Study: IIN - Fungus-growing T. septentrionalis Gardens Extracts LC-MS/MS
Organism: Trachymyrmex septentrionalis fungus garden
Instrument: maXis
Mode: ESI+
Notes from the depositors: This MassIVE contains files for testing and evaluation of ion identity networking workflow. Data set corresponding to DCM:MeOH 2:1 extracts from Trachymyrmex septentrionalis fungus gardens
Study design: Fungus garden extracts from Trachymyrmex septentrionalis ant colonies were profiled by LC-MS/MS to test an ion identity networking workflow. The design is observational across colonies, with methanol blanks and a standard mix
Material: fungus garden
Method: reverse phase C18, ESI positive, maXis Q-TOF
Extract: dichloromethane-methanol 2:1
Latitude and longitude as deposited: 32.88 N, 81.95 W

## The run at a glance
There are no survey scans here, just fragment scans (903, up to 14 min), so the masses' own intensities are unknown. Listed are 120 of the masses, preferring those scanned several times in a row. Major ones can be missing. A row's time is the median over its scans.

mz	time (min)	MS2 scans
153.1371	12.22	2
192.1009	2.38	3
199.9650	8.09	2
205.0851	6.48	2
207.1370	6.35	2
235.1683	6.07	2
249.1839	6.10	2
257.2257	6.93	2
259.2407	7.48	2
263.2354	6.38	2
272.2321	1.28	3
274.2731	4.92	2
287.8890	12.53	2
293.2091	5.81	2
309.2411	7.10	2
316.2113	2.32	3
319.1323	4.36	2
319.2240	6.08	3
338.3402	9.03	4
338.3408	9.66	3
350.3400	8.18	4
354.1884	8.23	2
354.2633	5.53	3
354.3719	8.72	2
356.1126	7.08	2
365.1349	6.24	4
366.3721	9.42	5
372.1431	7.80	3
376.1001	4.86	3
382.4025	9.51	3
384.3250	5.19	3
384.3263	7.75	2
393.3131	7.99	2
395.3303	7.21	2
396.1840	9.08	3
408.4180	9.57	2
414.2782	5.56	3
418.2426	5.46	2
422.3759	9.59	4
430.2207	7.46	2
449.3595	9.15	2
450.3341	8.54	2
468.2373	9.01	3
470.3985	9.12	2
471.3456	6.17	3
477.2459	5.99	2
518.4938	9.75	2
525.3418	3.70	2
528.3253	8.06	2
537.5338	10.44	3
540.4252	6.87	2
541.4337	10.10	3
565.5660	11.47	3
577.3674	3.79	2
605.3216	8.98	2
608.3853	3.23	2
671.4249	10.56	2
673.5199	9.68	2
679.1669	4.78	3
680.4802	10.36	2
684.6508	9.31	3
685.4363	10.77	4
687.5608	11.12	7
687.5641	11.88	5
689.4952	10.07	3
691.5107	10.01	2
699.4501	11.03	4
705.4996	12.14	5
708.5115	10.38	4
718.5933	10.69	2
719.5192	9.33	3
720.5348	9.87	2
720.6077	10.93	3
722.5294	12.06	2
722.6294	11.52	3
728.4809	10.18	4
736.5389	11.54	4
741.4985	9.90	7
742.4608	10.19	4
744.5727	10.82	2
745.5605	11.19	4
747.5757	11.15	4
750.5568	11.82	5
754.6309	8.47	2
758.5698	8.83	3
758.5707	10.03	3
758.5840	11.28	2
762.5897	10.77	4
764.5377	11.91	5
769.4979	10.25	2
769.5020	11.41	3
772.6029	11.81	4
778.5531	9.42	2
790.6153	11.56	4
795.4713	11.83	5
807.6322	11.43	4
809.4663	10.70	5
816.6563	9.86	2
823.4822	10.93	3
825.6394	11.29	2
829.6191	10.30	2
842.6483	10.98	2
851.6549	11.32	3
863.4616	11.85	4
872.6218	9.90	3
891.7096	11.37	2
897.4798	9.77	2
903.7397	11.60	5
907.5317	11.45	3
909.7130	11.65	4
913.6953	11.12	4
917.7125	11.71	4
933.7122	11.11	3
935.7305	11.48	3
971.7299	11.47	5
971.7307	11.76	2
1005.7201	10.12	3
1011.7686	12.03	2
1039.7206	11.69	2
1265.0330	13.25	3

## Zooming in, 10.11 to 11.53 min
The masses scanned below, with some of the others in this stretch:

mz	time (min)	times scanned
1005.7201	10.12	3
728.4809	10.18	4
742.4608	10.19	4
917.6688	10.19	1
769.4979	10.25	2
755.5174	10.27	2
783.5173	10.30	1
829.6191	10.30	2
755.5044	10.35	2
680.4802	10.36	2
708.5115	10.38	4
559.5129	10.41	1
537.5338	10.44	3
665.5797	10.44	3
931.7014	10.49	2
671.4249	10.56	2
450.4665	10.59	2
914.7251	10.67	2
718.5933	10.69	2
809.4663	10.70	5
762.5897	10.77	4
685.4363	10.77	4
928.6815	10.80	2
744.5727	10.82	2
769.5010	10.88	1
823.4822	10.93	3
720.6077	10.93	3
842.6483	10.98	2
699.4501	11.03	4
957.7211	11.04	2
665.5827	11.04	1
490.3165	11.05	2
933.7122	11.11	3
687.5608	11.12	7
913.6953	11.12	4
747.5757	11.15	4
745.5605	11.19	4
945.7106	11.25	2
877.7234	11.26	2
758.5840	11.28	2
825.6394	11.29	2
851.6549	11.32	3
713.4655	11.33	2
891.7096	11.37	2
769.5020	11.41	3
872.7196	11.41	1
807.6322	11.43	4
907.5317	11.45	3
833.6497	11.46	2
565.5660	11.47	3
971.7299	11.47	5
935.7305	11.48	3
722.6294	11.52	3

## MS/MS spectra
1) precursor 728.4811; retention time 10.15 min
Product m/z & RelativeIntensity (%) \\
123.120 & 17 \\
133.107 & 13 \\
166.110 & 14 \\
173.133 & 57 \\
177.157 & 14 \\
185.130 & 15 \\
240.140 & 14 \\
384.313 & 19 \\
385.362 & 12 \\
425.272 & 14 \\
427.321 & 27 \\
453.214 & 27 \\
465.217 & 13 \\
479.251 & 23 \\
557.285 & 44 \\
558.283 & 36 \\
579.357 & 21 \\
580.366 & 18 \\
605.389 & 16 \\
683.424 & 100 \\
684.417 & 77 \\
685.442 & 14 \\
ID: Precursor loses C2H7N to 683.424. Fragments with one fitting formula: 173.133 C13H17+. No formula scored well. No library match.

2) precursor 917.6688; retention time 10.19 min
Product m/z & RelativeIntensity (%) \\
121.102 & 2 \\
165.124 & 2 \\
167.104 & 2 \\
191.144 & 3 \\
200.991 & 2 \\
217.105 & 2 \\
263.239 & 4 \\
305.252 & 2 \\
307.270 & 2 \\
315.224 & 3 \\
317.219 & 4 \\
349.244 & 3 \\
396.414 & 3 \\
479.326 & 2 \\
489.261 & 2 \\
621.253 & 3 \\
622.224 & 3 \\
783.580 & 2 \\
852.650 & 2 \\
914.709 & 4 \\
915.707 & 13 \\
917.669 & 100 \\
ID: Fragments with one fitting formula: 121.102 C9H13+. No formula scored well. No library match.

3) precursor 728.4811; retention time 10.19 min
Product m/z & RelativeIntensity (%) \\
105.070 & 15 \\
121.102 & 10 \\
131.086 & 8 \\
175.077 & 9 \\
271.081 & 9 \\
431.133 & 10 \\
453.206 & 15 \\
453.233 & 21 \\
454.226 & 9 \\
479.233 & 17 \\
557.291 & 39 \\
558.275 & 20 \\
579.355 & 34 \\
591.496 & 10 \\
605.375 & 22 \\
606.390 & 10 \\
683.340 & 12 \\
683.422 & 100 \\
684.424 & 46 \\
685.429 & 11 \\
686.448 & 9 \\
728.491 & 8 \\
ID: Precursor loses C2H7N to 683.422. Fragments with one fitting formula: 131.086 C10H11+, 121.102 C9H13+, 105.070 C8H9+. No formula scored well. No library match.

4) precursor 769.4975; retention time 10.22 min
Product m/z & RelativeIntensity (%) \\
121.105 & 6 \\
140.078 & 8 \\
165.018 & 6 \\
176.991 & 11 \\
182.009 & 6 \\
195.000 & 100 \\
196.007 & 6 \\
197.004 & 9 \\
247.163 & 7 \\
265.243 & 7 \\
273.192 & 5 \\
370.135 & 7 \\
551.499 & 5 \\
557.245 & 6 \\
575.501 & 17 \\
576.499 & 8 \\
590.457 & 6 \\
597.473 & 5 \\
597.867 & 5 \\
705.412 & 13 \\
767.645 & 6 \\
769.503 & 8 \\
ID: Ion C40H75NaO10P+, likely [M+Na]+ of C40H75O10P; structure open. Confidence 0.92. Class: Glycerophospholipids.
Annotated peaks:
- m/z 165.018 C8H5O4+
- m/z 176.991 C3H7NaO5P+
- m/z 557.245 C25H43NaO10P+
- m/z 769.503 precursor

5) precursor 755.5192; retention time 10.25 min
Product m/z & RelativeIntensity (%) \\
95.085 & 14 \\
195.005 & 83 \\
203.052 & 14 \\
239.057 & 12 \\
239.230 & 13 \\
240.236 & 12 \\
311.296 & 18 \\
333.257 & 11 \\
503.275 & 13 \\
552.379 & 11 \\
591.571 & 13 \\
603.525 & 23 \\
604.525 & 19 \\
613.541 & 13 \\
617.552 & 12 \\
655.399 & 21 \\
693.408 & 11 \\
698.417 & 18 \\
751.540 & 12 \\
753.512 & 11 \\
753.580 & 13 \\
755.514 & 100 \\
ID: Tentative formulas, best first: C42H76O9P+ 0.14. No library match.

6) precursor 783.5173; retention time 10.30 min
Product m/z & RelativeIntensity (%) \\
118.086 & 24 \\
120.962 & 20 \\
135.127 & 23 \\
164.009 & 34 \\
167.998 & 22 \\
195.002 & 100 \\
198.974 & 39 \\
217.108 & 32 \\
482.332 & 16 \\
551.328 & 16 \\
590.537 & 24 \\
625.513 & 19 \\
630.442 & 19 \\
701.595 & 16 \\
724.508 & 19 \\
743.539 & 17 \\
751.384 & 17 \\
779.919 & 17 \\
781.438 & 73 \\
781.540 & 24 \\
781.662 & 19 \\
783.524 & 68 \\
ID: Fragments with one fitting formula: 118.086 C5H12NO2+. No formula scored well. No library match.

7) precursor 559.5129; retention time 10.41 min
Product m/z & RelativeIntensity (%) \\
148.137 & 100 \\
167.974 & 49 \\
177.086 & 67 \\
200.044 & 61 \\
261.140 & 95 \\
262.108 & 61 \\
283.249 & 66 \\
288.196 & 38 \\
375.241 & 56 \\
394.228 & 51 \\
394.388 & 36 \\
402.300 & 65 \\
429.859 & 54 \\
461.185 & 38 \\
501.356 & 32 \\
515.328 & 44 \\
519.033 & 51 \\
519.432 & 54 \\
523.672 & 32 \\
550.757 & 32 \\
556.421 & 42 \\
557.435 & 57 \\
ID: The ion is C34H68N2NaO2+. This ion alone may not settle the call.

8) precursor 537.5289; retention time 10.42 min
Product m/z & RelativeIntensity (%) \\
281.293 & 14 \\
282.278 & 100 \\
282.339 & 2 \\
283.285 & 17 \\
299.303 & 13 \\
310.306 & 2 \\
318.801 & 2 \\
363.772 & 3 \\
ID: Tentatively N-[2-(hexadecanoylamino)ethyl]hexadecanamide, CCCCCCCCCCCCCCCC(=O)NCCNC(=O)CCCCCCCCCCCCCCC or a related isomer (C34H68N2O2, [M+H]+). Confidence 0.66. Class: Fatty Acyls.
Annotated peaks:
- m/z 281.293 C18H37N2+
- m/z 282.278 C18H36NO+
- m/z 299.303 C18H39N2O+

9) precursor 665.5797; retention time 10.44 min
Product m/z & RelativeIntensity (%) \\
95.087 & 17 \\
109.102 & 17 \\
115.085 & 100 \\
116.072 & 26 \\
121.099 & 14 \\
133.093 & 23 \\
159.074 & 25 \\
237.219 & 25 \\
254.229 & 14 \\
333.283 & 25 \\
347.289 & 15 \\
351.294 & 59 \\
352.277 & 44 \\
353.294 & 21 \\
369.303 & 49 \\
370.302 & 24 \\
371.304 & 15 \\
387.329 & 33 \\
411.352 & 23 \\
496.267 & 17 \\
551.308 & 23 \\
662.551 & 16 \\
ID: Ion formula probably C40H77N2O5+. A better scan would help confirm this.

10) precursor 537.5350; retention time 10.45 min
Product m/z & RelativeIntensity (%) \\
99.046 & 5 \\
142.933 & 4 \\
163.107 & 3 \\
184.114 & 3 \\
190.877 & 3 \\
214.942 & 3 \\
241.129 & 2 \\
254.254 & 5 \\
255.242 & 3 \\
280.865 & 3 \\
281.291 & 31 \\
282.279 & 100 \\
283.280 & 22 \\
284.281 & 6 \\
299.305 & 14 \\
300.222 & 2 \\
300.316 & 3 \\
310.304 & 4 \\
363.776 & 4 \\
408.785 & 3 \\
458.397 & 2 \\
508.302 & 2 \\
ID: Tentatively N-[2-(hexadecanoylamino)ethyl]hexadecanamide, CCCCCCCCCCCCCCCC(=O)NCCNC(=O)CCCCCCCCCCCCCCC or a related isomer (C34H68N2O2, [M+H]+). Confidence 0.67. Class: Fatty Acyls. A better scan would help confirm this.
Annotated peaks:
- m/z 282.279 C18H36NO+
- m/z 299.305 C18H39N2O+

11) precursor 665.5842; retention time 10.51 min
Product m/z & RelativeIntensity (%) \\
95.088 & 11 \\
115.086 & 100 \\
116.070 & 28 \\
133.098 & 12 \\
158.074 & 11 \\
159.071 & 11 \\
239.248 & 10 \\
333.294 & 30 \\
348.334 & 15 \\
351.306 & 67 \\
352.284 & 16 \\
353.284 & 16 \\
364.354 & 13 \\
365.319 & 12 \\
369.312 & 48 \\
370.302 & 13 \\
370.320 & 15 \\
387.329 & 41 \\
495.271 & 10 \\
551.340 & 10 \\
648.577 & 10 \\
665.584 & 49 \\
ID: Ion formula probably C40H77N2O5+. Confidence 0.57. Class: Carboxylic acids and derivatives.
Ranked candidates for C40H76N2O5 [M+H]+:
- CCCCCCCCCCCCCC(CC(=O)NC(CCCN)C(=O)O)OC(=O)CCCCCCCCCC1CC1CCCCCC: 19%
- CCCCCCCCCC=CCCCCCCCC(=O)OC(CCCCCCCC)CCCCCCC(=O)NC(CCCN)C(=O)O: 16%
- CCCCCCC1CC1CCCCCCCCCC(=O)OCCCCCCCCCCCCCCCC(=O)NC(CCCN)C(=O)O: 3%
- something else: 62%
Annotated peaks:
- m/z 115.086 C5H11N2O+
- m/z 116.070 C5H10NO2+
- m/z 133.098 C5H13N2O2+
- m/z 239.248 C15H31N2+
- m/z 351.306 C26H39+
- m/z 352.284 C21H38NO3+
- m/z 353.284 C25H37O+
- m/z 364.354 C24H46NO+
- m/z 365.319 C27H41+
- m/z 369.312 C21H41N2O3+
- m/z 665.584 precursor

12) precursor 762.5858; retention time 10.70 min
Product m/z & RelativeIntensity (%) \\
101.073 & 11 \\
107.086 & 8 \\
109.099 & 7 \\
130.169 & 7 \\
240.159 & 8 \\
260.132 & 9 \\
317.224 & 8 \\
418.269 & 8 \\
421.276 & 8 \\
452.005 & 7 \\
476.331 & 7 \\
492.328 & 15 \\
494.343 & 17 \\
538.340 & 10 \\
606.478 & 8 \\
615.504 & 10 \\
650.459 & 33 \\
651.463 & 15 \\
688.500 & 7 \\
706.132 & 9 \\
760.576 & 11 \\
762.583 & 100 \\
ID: Fragments with one fitting formula: 107.086 C8H11+. No formula scored well. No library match.

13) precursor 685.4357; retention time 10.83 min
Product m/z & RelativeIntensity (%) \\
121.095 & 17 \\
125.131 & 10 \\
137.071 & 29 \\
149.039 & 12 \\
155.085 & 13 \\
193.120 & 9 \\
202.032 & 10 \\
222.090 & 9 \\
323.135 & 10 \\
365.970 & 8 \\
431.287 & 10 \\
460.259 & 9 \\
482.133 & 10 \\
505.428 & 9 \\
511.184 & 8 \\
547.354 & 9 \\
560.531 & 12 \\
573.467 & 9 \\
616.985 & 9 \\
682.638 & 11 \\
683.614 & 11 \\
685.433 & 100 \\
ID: Fragments with one fitting formula: 125.131 C9H17+. No formula scored well. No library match.

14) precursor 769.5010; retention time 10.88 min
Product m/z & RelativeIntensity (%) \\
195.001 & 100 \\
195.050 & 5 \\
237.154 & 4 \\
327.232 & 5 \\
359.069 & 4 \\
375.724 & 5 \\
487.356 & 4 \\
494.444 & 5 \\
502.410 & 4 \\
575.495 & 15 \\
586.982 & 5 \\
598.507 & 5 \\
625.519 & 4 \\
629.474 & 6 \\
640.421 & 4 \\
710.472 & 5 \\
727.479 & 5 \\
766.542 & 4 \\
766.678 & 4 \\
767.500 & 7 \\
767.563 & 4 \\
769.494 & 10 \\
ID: Ion formula probably C40H75NaO10P+.
Annotated peaks:
- m/z 195.050 C6H11O7+
- m/z 769.494 precursor

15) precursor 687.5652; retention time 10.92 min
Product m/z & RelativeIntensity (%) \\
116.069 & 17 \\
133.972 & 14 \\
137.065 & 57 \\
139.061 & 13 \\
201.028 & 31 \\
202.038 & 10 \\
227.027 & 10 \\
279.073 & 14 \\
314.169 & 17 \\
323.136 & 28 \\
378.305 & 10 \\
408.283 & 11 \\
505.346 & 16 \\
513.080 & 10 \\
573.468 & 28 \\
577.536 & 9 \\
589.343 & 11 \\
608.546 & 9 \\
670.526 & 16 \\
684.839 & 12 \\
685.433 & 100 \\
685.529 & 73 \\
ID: Ion formula probably C40H76N2NaO5+. This ion alone may not settle the call.

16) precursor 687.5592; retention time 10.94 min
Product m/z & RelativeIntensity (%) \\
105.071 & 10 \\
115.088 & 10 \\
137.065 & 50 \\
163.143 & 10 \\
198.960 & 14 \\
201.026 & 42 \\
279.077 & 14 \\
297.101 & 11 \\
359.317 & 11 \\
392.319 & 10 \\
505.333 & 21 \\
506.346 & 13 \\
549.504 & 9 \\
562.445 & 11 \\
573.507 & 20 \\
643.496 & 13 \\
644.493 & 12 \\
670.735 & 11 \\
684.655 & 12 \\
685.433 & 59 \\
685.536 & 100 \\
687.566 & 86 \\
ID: Fragments with one fitting formula: 115.088 C5H11N2O+, 105.071 C8H9+. No formula scored well. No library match.

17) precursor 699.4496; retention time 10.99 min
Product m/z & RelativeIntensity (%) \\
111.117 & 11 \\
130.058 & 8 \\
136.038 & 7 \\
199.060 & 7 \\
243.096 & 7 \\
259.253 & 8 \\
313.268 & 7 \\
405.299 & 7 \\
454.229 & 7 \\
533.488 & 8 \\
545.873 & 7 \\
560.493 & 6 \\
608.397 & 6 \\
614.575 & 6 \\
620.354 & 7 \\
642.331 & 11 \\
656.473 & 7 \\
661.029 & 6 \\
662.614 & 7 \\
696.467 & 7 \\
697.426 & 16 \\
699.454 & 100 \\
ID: Fragments with one fitting formula: 111.117 C8H15+. No formula scored well. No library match.

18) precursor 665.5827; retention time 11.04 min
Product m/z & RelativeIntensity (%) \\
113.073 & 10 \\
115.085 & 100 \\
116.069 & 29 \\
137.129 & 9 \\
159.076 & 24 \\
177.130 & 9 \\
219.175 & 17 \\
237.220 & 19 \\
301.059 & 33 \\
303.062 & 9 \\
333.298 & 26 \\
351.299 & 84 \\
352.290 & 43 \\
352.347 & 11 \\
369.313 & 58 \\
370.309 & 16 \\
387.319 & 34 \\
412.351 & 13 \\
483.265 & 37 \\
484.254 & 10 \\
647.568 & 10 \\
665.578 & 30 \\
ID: Ion C40H77N2O5+, likely [M+H]+ of C40H76N2O5; structure open. Confidence 0.80. Class: Carboxylic acids and derivatives.
Ranked candidates for C40H76N2O5 [M+H]+:
- CCCCCCCCCCCCCC(CC(=O)NC(CCCN)C(=O)O)OC(=O)CCCCCCCCCC1CC1CCCCCC: 20%
- CCCCCCCCCC=CCCCCCCCC(=O)OC(CCCCCCCC)CCCCCCC(=O)NC(CCCN)C(=O)O: 15%
- something else: 65%
Annotated peaks:
- m/z 115.085 C5H11N2O+
- m/z 159.076 C6H11N2O3+
- m/z 219.175 C15H23O+
- m/z 237.220 C16H29O+
- m/z 333.298 C19H41O4+
- m/z 351.299 C21H39N2O2+
- m/z 369.313 C21H41N2O3+
- m/z 387.319 C21H43N2O4+
- m/z 647.568 C40H75N2O4+
- m/z 665.578 precursor

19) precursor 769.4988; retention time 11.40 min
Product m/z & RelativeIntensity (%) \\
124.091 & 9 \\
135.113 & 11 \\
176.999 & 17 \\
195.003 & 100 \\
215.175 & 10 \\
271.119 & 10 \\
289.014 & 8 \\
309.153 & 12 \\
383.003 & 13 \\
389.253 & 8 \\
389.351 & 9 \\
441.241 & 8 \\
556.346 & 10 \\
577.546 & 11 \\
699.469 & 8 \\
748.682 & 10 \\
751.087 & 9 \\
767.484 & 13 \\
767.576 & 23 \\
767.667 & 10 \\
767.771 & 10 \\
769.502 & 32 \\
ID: Ion formula probably C40H75NaO10P+.
Annotated peaks:
- m/z 195.003 C3H9NaO6P+
- m/z 271.119 C13H19O6+
- m/z 769.502 precursor

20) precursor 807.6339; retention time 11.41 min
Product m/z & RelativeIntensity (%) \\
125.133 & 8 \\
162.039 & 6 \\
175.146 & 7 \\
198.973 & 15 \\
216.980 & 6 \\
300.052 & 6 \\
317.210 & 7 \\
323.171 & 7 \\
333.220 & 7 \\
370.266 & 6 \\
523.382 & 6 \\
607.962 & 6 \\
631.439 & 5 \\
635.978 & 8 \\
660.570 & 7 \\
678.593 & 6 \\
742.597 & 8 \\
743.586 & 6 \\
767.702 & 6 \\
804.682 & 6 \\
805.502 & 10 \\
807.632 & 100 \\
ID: Precursor loses C5H7NO3 to 678.593. Fragments with one fitting formula: 125.133 C9H17+. No formula scored well. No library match.

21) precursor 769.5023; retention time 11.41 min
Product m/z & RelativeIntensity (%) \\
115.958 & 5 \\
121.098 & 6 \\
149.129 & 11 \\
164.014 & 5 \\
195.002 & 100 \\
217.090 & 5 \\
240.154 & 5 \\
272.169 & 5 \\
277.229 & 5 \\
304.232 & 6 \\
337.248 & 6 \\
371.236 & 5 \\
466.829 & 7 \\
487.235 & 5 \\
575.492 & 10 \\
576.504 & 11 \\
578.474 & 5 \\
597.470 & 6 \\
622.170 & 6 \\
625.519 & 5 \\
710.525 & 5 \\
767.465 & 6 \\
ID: Ion formula probably C40H75NaO10P+.
Annotated peaks:
- m/z 195.002 C3H9NaO6P+

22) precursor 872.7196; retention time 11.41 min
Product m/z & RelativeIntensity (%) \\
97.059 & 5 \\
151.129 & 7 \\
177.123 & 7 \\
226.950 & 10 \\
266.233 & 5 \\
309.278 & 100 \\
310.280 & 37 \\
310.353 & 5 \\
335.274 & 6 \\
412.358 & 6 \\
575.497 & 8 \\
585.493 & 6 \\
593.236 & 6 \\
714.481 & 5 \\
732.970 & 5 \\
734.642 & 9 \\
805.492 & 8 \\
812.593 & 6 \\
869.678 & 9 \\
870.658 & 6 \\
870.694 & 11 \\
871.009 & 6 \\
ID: Ion formula probably C50H98NO10+. Confidence 0.60.
Ranked candidates for C50H94O10 [M+NH4]+:
- CCCCCCCCC=CCCCCCCCC(=O)OCCOCCOCCOCCOCCOCCOCCOC(=O)CCCCCCCC=CCCCCCCCC: 13%
- something else: 87%
Annotated peaks:
- m/z 309.278 C20H37O2+
- m/z 335.274 C25H35+
- m/z 412.358 C28H46NO+

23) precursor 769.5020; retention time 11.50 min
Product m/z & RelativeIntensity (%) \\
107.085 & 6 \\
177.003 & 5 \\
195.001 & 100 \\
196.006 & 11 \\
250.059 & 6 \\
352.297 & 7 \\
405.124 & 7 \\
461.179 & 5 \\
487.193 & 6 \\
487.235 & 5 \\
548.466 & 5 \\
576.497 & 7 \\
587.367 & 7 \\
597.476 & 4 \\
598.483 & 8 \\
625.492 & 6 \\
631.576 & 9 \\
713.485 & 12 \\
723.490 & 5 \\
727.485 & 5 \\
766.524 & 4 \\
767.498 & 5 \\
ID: Ion formula probably C40H75NaO10P+.
Annotated peaks:
- m/z 107.085 C8H11+
- m/z 177.003 C5H5O7+
- m/z 195.001 C3H9NaO6P+
- m/z 723.490 C39H73NaO8P+
- m/z 727.485 C38H73NaO9P+

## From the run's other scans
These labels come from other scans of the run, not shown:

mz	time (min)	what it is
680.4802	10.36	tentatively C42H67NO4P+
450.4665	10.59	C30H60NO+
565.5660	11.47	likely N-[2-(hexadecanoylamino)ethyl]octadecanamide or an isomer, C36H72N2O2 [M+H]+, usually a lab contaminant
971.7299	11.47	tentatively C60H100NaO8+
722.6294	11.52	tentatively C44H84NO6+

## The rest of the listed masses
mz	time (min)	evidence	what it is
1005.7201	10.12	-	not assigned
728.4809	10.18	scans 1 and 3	not assigned
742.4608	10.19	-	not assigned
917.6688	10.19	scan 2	not assigned
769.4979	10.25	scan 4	probably C40H75O10P [M+Na]+
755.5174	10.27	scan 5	not assigned
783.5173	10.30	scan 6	not assigned
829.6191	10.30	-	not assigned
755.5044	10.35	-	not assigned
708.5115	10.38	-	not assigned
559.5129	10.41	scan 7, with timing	probably [M+Na]+ of the molecule that gives 537.5338 (tentatively N-[2-(hexadecanoylamino)ethyl]hexadecanamide or an isomer), usually a lab contaminant
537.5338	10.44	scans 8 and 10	tentatively N-[2-(hexadecanoylamino)ethyl]hexadecanamide or an isomer, C34H68N2O2 [M+H]+, usually a lab contaminant
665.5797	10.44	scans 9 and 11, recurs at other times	tentatively C40H77N2O5+ (perhaps background, or a peak's tail)
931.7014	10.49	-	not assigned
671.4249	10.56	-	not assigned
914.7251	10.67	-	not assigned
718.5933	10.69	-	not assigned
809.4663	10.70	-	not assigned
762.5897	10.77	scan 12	not assigned
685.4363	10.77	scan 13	not assigned
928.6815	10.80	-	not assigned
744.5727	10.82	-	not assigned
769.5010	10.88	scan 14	tentatively C40H75NaO10P+
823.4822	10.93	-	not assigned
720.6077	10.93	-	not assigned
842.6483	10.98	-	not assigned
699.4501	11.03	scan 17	not assigned
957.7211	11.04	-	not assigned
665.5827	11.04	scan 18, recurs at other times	probably C40H76N2O5 [M+H]+ (perhaps background, or a peak's tail)
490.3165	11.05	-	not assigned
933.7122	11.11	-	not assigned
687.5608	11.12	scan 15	tentatively C40H76N2NaO5+
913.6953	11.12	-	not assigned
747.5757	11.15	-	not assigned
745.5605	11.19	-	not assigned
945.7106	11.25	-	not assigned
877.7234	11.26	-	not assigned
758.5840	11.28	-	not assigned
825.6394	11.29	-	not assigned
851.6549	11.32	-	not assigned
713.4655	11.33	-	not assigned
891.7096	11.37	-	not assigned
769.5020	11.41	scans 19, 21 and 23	tentatively C40H75NaO10P+
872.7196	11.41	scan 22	tentatively C50H98NO10+
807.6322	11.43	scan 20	not assigned
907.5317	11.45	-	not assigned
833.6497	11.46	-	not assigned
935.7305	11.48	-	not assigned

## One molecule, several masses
- At 10.44 min, 2 masses probably come from one molecule, tentatively N-[2-(hexadecanoylamino)ethyl]hexadecanamide or an isomer (C34H68N2O2), usually a lab contaminant: 537.5338 [M+H]+ and 559.5129 [M+Na]+.